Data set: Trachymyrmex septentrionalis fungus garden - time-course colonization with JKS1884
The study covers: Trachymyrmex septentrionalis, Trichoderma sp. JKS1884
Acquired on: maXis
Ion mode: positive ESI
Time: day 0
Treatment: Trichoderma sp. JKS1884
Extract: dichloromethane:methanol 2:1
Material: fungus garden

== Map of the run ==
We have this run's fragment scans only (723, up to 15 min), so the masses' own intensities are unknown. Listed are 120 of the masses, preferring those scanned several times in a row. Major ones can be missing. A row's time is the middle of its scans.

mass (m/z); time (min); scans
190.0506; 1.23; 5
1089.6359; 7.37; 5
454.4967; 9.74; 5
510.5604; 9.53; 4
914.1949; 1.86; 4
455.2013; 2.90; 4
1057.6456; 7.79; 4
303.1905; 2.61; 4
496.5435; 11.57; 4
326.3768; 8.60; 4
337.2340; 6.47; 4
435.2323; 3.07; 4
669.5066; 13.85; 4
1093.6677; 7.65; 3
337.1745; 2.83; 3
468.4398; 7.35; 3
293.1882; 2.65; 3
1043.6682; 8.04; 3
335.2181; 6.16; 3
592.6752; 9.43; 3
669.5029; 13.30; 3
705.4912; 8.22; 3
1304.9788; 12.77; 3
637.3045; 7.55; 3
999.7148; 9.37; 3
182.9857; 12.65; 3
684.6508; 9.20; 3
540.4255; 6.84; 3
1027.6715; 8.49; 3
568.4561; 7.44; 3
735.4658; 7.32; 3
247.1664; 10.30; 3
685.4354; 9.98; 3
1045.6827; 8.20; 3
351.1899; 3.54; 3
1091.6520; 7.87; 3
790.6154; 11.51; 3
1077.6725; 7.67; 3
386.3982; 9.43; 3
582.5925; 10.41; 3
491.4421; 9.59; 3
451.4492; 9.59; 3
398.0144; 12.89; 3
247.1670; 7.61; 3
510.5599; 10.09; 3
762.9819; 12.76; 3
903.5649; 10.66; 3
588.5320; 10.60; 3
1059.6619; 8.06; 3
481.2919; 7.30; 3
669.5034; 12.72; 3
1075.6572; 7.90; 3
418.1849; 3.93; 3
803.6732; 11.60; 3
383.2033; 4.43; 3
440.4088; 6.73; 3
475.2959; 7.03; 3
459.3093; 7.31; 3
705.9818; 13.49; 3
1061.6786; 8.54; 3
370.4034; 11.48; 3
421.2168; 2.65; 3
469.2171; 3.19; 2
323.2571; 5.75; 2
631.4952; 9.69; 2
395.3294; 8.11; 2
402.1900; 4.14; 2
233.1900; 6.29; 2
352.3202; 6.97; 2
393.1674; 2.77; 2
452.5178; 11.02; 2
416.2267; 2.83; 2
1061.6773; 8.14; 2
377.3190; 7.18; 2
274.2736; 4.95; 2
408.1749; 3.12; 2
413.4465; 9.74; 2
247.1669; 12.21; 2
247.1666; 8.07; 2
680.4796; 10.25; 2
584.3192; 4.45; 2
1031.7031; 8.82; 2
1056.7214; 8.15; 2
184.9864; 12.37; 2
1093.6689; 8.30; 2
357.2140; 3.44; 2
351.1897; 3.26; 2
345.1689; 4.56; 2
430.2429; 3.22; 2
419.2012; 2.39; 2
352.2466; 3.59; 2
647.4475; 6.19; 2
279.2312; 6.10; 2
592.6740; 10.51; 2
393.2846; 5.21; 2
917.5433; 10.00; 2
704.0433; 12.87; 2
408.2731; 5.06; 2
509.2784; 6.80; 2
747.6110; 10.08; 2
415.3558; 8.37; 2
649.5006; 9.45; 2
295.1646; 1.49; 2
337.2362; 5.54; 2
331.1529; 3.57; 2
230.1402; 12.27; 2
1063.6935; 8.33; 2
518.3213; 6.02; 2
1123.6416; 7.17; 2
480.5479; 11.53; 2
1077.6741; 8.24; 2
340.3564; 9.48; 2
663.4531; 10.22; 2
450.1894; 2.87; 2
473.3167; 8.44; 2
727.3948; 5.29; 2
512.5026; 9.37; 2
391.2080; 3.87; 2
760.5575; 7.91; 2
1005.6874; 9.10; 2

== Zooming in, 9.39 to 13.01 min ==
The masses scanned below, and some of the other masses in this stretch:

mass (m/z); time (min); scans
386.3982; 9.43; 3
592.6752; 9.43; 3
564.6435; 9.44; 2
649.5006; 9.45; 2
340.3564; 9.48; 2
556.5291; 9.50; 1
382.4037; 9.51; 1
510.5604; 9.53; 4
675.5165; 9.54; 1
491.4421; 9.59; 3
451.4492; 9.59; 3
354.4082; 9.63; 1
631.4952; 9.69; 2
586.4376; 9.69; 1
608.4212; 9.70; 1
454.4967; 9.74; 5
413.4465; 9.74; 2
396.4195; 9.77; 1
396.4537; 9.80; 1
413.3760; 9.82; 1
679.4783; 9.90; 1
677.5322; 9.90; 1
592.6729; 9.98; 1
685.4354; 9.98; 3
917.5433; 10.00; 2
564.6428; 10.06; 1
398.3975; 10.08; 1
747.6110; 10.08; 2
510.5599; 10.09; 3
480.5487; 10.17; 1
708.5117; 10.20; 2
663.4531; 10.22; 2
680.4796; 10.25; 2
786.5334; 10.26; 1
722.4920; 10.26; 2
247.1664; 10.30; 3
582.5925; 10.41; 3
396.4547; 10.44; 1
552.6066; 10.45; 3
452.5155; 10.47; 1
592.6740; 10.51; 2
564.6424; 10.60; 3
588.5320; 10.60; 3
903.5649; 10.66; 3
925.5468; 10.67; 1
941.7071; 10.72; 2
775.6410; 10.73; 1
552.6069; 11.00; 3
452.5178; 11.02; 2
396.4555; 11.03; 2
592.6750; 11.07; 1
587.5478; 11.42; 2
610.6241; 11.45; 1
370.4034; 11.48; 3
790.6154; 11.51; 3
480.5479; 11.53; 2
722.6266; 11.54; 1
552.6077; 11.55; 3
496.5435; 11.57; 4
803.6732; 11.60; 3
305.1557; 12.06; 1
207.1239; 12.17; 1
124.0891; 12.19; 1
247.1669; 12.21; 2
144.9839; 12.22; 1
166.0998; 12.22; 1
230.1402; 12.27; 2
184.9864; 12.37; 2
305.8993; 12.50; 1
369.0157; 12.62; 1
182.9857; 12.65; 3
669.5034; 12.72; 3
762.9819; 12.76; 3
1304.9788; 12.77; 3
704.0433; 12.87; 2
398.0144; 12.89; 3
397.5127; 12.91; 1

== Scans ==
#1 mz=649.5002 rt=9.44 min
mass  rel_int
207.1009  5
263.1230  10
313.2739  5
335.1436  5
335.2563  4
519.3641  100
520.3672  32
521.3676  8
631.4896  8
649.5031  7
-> Ion formula probably C37H70NaO7+. This scan alone may not settle the call.

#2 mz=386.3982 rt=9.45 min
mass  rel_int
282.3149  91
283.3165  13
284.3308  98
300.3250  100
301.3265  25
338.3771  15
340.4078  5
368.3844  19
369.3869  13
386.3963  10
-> Ion formula probably C24H52NO2+. Another ion of the same compound would help confirm this.

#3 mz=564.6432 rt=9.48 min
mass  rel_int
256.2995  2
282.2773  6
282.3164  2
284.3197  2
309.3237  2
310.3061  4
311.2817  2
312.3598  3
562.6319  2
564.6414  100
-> No confident match or formula.

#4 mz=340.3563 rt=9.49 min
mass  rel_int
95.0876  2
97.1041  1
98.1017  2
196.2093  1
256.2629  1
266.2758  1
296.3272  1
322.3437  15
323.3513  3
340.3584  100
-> Ion formula C22H46NO+; adduct and structure open. This scan alone may not settle the call.

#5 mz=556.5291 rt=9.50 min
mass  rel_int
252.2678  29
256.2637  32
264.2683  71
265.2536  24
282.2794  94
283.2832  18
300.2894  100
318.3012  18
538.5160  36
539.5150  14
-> Likely the lipid Cer 34:0;O3 (C34H69NO4, [M+H]+). Confidence 0.77.
Assigned peaks: 318.3012: C18H40NO3+; 300.2894: C18H38NO2+; 282.2794: C18H36NO+; 265.2536: C18H33O+; 264.2683: C18H34N+; 256.2637: C16H34NO+

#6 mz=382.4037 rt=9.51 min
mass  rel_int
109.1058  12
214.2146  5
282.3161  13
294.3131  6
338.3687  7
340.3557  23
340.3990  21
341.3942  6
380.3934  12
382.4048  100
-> Ion formula probably C25H52NO+. This scan alone may not settle the call.

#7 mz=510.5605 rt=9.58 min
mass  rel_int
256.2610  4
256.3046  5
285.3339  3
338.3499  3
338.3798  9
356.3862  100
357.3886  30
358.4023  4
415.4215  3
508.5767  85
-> Ion formula probably C34H72NO+. This scan alone may not settle the call.

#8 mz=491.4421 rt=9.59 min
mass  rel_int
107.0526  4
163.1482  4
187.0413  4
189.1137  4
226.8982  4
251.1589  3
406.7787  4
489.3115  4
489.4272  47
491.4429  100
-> Ion formula probably C30H60NaO3+. This scan alone may not settle the call.

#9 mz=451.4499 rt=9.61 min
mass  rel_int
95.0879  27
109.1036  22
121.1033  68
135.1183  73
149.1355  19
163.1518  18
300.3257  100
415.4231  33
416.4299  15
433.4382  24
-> Ion formula probably C30H59O2+. This scan alone may not settle the call. Some main peaks are unassigned, so the spectrum may be mixed.

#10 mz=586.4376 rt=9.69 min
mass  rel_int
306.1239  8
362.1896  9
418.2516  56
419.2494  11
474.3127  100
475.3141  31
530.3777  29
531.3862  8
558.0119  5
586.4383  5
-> C36H61NO3P+; most likely C36H60NO3P as [M+H]+. No structure assigned. Confidence 0.81. Likely class: Benzene and substituted derivatives.
Assigned peaks: 586.4383: precursor; 530.3777: C32H53NO3P+ loss of C4H8; 474.3127: C28H45NO3P+ loss of C8H16; 418.2516: C24H37NO3P+ loss of C12H24; 362.1896: C20H29NO3P+
Chance of each structure for C36H60NO3P [M+H]+: CCCCN(CCCC)P(=O)(Oc1ccc(C(C)(C)C)cc1C(C)(C)C)Oc1ccc(C(C)(C)C)cc1C(C)(C)C (in silico) (11%); CC(C)(C)c1cc(C(C)(C)C)c(OP(N)(=O)Oc2c(C(C)(C)C)cc(C(C)(C)C)cc2C(C)(C)C)c(C(C)(C)C)c1 (in silico) (3%); none of these (86%)

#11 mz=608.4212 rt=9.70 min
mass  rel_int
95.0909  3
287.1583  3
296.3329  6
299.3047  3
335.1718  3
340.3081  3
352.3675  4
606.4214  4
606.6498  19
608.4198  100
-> Appears at about the same time as scan 10, and the two masses fit one molecule, C36H60NO3P, as [M+H]+ there and [M+Na]+ here. The ion is then C36H60NNaO3P+.

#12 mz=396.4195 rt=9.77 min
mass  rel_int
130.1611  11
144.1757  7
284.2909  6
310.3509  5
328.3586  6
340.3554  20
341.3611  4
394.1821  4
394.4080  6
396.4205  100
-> Ion formula probably C26H54NO+.

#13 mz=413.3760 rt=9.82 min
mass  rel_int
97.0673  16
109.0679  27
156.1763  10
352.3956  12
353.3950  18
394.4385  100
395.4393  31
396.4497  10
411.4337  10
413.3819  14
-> Ion formula probably C29H49O+. Some main peaks are unassigned, so the spectrum may be mixed.

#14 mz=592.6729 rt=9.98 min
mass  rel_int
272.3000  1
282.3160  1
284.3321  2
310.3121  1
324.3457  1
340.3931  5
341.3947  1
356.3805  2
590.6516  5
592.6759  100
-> Ion formula C41H86N+; adduct and structure open. This scan alone may not settle the call.

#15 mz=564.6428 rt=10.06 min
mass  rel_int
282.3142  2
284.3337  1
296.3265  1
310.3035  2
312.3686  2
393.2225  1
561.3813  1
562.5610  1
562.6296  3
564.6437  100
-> Ion formula C39H82N+; adduct and structure open.

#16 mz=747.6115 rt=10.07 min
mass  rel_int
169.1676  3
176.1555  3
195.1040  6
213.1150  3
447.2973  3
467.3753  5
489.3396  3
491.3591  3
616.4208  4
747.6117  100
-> Ion formula probably C44H84NaO7+. Another ion of the same compound would help confirm this.

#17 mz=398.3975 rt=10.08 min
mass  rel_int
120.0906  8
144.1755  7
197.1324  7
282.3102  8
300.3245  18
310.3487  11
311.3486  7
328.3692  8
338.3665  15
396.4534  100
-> Ion formula probably C25H52NO2+. Some main peaks are unassigned, so the spectrum may be mixed.

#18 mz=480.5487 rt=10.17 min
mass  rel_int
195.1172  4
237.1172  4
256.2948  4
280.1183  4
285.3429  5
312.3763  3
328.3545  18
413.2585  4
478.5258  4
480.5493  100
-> Ion formula probably C33H70N+. This scan alone may not settle the call.

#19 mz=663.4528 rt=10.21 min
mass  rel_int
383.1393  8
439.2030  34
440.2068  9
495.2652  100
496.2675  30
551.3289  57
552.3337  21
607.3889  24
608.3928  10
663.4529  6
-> Putatively Tris(2,4-di-tert-butylphenyl)phosphate (C42H63O4P, [M+H]+): CC(C)(C)c1ccc(OP(=O)(Oc2ccc(C(C)(C)C)cc2C(C)(C)C)Oc2ccc(C(C)(C)C)cc2C(C)(C)C)c(C(C)(C)C)c1 A positional isomer or stereoisomer could give the same spectrum.
Assigned peaks: 663.4529: precursor; 551.3289: C34H48O4P+ loss of C8H16; 495.2652: C30H40O4P+ loss of C12H24; 439.2030: C26H32O4P+

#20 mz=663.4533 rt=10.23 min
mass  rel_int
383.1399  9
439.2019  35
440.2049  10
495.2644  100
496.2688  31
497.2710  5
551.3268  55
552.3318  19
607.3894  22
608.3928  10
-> Ion formula probably C42H64O4P+. Another ion of the same compound would help confirm this.

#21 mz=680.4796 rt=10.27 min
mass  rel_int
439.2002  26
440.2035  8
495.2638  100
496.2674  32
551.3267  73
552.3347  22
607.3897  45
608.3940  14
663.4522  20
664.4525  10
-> Appears at about the same time as scan 19, and the two masses fit one molecule, C42H63O4P, as [M+H]+ there and [M+NH4]+ here. So this ion is probably C42H67NO4P+.

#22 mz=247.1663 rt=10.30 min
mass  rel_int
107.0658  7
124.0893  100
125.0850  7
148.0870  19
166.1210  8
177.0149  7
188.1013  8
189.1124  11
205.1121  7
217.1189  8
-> Ion formula probably C12H19N6+. This scan alone may not settle the call. Some main peaks are unassigned, so the spectrum may be mixed.

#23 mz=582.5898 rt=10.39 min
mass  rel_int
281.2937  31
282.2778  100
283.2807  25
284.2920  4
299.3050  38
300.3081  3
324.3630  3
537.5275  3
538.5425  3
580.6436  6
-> Ion formula probably C36H76N3O2+. This scan alone may not settle the call.

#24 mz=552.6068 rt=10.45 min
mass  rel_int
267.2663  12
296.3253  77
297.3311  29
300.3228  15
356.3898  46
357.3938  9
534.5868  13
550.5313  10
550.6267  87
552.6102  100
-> Ion formula probably C37H78NO+. Some main peaks are unassigned, so the spectrum may be mixed.

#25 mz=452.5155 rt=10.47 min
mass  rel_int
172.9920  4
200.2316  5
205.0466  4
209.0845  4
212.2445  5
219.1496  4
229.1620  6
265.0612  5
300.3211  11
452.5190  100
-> Ion formula probably C31H66N+. This scan alone may not settle the call.

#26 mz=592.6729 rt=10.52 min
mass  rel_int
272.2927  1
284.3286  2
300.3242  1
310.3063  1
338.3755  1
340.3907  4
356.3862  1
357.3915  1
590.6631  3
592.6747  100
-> Ion formula probably C41H86N+. This scan alone may not settle the call.

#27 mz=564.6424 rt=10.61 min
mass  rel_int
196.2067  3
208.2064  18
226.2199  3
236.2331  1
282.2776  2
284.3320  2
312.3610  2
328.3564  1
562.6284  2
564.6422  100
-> Formula candidates: C39H82N+ 0.51.

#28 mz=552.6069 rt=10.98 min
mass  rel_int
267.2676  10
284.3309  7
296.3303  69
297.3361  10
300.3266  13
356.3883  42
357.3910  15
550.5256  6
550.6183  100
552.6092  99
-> Ion formula probably C37H78NO+.

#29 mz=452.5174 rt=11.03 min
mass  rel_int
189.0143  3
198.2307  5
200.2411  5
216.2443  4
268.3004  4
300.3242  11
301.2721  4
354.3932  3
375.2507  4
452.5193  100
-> Ion formula probably C31H66N+. This scan alone may not settle the call.

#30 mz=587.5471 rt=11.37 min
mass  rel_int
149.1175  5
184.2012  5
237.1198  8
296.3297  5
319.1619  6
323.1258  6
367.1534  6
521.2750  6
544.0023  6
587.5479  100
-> Ion formula C36H72N2NaO2+; adduct and structure open. Another ion of the same compound would help confirm this.

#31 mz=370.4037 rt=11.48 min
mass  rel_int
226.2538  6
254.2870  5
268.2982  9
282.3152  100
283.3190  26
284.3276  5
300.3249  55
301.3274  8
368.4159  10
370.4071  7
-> Ion formula probably C24H52NO+. This scan alone may not settle the call. Confidence 0.85.
Assigned peaks: 370.4071: precursor; 282.3152: C19H40N+ loss of C5H12O; 254.2870: C17H36N+ loss of C7H16O; 226.2538: C15H32N+ loss of C9H20O

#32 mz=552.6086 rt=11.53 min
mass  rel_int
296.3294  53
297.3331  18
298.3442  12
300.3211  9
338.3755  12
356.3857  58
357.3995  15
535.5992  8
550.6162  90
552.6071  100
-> Ion formula probably C37H78NO+. This scan alone may not settle the call.

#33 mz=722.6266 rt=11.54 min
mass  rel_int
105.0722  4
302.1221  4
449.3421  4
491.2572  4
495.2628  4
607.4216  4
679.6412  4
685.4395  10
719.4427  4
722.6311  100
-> Ion formula C42H85NNaO6+; adduct and structure open. Another ion of the same compound would help confirm this.

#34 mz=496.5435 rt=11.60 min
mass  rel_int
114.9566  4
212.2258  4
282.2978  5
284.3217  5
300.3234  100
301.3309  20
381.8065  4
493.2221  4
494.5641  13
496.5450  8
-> Ion formula probably C33H70NO+. This scan alone may not settle the call.

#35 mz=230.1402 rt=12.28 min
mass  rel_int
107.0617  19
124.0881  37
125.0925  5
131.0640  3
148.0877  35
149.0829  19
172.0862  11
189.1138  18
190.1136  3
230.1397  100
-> Ion formula C12H16N5+; adduct and structure open. Confidence 1.00.
Assigned peaks: 230.1397: precursor; 189.1138: C10H13N4+ loss of C2H3N; 149.0829: C7H9N4+ loss of C5H7N; 148.0877: C8H10N3+ loss of C4H6N2; 124.0881: C6H10N3+ loss of C6H6N2; 107.0617: C6H7N2+ loss of C6H9N3

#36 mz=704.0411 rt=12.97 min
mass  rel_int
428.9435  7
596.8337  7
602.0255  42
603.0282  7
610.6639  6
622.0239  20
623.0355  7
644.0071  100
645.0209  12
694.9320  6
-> Level 4: C19H21ClF3N3O20 | [M+H]+.
Assigned peaks: 644.0071: C16H17ClF2N3O20+ loss of C3H5F

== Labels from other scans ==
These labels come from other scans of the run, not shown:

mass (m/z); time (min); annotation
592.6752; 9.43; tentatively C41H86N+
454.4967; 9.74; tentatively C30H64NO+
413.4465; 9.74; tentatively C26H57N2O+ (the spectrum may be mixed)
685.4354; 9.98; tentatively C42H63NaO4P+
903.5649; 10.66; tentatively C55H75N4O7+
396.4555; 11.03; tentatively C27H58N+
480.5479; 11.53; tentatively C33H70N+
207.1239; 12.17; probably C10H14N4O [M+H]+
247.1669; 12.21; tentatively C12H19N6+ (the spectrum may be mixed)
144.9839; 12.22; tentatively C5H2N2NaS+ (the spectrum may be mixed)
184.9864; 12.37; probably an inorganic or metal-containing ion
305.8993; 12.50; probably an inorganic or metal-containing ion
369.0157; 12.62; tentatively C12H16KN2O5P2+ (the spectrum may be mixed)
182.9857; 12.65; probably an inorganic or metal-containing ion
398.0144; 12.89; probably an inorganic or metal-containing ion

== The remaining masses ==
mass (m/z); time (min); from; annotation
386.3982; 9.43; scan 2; tentatively C24H52NO2+
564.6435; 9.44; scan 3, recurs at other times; unknown (perhaps background, or a peak's tail)
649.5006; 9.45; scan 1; tentatively C37H70NaO7+
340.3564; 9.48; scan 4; probably C22H46NO+
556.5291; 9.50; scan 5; likely Cer 34:0;O3, C34H69NO4 [M+H]+
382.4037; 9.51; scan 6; tentatively C25H52NO+
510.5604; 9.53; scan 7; tentatively C34H72NO+
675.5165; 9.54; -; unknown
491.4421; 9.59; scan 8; tentatively C30H60NaO3+
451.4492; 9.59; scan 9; tentatively C30H59O2+ (the spectrum may be mixed)
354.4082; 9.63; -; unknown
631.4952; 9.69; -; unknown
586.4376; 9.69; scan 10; probably C36H60NO3P [M+H]+
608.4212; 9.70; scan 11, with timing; probably [M+Na]+ of the molecule that gives 586.4376 (C36H60NO3P)
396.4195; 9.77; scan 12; tentatively C26H54NO+
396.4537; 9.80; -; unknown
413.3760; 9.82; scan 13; tentatively C29H49O+ (the spectrum may be mixed)
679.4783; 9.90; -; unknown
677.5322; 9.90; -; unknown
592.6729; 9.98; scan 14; probably C41H86N+
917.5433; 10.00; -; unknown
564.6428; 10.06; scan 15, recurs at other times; probably C39H82N+ (perhaps background, or a peak's tail)
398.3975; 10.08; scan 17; tentatively C25H52NO2+ (the spectrum may be mixed)
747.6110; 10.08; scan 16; tentatively C44H84NaO7+
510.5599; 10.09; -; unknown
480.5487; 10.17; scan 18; tentatively C33H70N+
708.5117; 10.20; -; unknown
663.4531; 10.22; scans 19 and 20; putatively Tris(2,4-di-tert-butylphenyl)phosphate, C42H63O4P [M+H]+, usually a lab contaminant
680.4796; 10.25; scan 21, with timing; probably [M+NH4]+ of the molecule that gives 663.4531 (putatively Tris(2,4-di-tert-butylphenyl)phosphate), usually a lab contaminant
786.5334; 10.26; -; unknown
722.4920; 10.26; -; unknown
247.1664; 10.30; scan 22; tentatively C12H19N6+ (the spectrum may be mixed)
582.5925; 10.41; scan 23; tentatively C36H76N3O2+
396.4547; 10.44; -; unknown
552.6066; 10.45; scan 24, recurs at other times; tentatively C37H78NO+ (the spectrum may be mixed) (perhaps background, or a peak's tail)
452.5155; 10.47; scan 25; tentatively C31H66N+
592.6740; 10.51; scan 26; tentatively C41H86N+
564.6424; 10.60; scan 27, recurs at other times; unknown (perhaps background, or a peak's tail)
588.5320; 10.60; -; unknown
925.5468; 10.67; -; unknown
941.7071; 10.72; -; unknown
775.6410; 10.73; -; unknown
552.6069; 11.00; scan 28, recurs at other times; tentatively C37H78NO+ (perhaps background, or a peak's tail)
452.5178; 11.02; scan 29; tentatively C31H66N+
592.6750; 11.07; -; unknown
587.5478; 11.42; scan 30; probably C36H72N2NaO2+
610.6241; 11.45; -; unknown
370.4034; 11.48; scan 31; tentatively C24H52NO+
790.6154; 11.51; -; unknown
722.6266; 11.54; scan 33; probably C42H85NNaO6+
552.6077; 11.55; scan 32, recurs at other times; tentatively C37H78NO+ (perhaps background, or a peak's tail)
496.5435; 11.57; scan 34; tentatively C33H70NO+
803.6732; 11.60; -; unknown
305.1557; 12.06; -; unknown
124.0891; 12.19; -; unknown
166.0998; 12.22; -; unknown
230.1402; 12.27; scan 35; C12H16N5+
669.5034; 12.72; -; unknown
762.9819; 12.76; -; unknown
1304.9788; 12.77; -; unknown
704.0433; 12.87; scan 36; probably C19H21ClF3N3O20 [M+H]+
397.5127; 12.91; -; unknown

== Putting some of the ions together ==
- At 9.69 min, 2 masses probably come from one molecule, C36H60NO3P: 586.4376 [M+H]+ and 608.4212 [M+Na]+.
- At 10.22 min, 2 masses probably come from one molecule, putatively Tris(2,4-di-tert-butylphenyl)phosphate (C42H63O4P), usually a lab contaminant: 663.4531 [M+H]+ and 680.4796 [M+NH4]+.